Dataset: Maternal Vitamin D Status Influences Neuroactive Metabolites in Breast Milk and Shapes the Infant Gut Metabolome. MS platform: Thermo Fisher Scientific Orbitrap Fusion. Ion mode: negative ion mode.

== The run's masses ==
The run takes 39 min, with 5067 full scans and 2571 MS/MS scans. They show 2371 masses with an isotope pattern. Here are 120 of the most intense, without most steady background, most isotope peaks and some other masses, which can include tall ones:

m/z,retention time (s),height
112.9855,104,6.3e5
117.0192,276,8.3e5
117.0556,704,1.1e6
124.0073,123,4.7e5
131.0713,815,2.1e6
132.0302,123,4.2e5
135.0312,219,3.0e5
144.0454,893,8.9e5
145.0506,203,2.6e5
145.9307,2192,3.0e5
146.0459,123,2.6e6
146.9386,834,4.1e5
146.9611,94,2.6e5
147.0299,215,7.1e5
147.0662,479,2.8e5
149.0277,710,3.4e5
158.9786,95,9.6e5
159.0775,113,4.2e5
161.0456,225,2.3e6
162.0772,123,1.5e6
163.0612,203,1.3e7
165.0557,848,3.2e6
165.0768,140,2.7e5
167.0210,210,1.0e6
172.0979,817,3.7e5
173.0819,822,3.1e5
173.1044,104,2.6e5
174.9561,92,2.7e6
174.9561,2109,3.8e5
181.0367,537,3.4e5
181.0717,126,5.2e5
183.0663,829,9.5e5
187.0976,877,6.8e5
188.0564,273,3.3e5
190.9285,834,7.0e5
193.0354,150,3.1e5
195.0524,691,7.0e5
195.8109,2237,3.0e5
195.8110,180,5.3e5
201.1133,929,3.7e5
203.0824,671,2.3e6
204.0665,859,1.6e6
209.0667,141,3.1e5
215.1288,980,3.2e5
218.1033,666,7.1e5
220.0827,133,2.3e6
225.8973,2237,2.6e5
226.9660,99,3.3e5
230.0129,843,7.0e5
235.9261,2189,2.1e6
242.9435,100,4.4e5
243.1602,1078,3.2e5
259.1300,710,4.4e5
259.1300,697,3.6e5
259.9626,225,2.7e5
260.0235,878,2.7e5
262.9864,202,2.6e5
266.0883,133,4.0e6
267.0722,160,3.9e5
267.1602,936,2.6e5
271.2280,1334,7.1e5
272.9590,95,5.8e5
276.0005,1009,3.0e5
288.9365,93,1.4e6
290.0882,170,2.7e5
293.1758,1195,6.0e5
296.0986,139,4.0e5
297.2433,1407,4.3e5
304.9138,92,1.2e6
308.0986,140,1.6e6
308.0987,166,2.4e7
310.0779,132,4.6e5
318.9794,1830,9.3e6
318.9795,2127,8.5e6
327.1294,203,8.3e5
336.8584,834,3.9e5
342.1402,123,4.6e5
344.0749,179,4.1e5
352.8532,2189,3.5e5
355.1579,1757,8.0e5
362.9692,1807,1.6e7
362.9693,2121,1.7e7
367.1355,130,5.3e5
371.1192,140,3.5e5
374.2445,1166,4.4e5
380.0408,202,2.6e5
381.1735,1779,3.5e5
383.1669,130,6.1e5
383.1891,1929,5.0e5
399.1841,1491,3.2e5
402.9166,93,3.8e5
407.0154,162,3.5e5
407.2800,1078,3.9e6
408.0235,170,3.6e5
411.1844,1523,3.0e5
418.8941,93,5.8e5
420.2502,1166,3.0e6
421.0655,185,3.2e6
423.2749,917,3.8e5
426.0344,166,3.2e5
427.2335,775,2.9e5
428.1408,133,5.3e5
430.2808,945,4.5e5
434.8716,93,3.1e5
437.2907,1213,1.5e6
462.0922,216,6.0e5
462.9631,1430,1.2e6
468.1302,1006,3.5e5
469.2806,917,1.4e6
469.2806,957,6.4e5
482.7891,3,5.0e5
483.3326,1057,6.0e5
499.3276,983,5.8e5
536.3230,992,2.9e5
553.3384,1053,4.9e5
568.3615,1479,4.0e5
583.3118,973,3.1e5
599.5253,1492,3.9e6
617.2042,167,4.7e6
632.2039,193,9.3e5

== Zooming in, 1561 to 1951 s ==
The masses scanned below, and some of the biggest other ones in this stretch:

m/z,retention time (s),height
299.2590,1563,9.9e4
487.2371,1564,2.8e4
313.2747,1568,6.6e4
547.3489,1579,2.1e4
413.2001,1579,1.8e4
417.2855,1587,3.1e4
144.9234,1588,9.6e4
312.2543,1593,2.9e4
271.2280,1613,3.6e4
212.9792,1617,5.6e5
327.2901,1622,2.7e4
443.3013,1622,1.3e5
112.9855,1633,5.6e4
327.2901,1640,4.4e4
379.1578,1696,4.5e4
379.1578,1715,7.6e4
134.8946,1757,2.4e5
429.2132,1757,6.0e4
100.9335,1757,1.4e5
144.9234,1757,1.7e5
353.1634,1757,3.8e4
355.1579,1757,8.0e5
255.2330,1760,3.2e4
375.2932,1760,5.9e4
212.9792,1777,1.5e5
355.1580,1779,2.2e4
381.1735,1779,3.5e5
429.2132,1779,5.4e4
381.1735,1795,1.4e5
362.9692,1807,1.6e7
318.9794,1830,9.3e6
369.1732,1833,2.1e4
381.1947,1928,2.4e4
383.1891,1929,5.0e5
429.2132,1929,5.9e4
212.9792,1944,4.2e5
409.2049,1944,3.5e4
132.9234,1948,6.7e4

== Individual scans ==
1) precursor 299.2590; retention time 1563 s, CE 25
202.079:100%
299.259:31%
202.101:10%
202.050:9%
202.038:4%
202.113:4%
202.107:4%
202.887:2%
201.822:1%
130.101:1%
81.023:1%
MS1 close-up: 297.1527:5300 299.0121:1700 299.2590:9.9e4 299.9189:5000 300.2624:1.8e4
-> The ion is C18H35O3-. Much of the strong signal is not assigned to this ion.

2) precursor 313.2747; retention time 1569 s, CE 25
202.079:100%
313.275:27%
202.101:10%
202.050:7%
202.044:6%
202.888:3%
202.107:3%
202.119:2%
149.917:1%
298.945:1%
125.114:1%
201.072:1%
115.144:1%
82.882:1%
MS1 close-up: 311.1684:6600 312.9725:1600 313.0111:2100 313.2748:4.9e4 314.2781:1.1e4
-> Tentative composition C19H37O3-. Much of the strong signal is not assigned to this ion.

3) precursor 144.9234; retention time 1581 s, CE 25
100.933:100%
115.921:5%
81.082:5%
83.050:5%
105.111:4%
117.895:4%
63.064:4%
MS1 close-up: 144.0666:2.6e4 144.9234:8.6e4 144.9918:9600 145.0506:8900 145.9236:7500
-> Reads as inorganic or metal-containing ion.

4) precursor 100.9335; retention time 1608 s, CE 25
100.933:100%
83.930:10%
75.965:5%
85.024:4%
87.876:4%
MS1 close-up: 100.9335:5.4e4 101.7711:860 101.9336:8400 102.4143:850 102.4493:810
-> Reads as inorganic or metal-containing ion.

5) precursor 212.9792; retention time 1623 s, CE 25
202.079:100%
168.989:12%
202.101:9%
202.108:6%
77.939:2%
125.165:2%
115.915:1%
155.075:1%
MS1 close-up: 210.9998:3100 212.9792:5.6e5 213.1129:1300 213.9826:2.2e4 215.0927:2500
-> The ion is C4F7O2-. Much of the strong signal is not assigned to this ion.

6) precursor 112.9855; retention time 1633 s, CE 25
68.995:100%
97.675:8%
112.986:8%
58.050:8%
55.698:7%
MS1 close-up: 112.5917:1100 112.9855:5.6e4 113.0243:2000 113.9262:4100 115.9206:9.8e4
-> C2F3O2-; most likely C2HF3O2 as [M-H]-. No structure assigned. Likely class: Carboxylic acids and derivatives. This scan alone may not settle the call.
Annotated peaks:
  112.986 = C2F3O2- (precursor)
  68.995 = CF3- (loss of CO2)
Ranked candidates for C2HF3O2 [M-H]-:
  Trifluoroacetic acid, O=C(O)C(F)(F)F 0.44
  2,2-difluoro-2-hydroxyacetyl fluoride, O=C(F)C(O)(F)F 0.09
  difluoromethyl carbonofluoridate, O=C(F)OC(F)F 0.05
  none of these 0.42

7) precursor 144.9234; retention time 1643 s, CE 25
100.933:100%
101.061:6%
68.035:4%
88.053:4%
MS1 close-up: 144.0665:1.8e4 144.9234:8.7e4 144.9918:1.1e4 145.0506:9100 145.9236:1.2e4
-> Reads as inorganic or metal-containing ion.

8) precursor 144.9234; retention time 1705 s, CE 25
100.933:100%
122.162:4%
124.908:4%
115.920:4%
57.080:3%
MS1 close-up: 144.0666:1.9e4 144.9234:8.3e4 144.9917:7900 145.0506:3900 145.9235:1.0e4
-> Reads as inorganic or metal-containing ion.

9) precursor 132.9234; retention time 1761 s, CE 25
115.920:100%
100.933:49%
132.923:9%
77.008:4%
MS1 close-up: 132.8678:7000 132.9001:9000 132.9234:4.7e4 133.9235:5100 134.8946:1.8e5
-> Reads as inorganic or metal-containing ion. This scan alone may not settle the call.

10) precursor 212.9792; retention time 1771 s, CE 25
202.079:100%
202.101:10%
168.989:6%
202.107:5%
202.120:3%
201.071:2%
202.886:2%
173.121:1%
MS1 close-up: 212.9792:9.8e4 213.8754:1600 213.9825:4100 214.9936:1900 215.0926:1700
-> The ion is C4F7O2-. Much of the strong signal is not assigned to this ion.

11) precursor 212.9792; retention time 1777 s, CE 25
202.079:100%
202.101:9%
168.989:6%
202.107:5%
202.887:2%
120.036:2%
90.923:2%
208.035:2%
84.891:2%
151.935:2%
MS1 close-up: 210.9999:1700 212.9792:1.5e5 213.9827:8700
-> The ion is C4F7O2-. Much of the strong signal is not assigned to this ion.

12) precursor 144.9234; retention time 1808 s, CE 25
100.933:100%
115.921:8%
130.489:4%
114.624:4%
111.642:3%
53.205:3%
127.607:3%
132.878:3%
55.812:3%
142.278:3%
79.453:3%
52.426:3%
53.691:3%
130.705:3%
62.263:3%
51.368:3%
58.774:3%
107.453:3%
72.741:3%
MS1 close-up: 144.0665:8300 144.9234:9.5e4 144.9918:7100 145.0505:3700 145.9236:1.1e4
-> Reads as inorganic or metal-containing ion. This scan alone may not settle the call.

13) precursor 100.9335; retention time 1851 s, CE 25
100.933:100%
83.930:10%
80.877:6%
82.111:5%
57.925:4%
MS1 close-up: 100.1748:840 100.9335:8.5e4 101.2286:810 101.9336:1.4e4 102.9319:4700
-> Reads as inorganic or metal-containing ion.

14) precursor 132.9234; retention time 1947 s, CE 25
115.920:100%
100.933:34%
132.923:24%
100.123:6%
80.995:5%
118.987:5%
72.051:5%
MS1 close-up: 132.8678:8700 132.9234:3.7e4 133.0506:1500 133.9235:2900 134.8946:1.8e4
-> Reads as inorganic or metal-containing ion.

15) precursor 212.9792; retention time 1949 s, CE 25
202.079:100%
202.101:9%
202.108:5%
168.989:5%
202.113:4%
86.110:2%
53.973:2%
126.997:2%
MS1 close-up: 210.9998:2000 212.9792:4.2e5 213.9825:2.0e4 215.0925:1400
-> The ion is C4F7O2-. Much of the strong signal is not assigned to this ion.

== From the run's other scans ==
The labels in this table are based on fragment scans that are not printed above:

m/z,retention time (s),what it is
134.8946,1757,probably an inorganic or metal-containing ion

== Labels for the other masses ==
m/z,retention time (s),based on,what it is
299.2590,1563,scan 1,probably C18H35O3- (the spectrum may be mixed)
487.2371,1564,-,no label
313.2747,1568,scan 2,tentatively C19H37O3- (the spectrum may be mixed)
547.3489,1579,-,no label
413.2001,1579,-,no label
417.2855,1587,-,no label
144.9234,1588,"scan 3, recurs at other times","probably an inorganic or metal-containing ion (perhaps background, or a peak's tail)"
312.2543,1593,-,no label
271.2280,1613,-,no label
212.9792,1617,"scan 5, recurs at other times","probably C4F7O2- (the spectrum may be mixed) (perhaps background, or a peak's tail)"
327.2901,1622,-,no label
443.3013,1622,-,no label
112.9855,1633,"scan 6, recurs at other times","probably C2HF3O2 [M-H]- (perhaps background, or a peak's tail)"
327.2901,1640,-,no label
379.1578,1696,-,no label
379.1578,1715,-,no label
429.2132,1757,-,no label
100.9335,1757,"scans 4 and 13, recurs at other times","probably an inorganic or metal-containing ion (perhaps background, or a peak's tail)"
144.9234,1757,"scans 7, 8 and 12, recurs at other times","probably an inorganic or metal-containing ion (perhaps background, or a peak's tail)"
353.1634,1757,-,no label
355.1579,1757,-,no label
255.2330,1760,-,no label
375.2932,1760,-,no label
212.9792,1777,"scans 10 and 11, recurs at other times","probably C4F7O2- (the spectrum may be mixed) (perhaps background, or a peak's tail)"
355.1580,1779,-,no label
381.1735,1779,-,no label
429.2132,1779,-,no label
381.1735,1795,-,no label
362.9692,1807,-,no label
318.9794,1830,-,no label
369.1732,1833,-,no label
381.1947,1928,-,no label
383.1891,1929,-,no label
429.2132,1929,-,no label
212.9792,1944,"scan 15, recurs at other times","probably C4F7O2- (the spectrum may be mixed) (perhaps background, or a peak's tail)"
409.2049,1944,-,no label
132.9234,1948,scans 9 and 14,probably an inorganic or metal-containing ion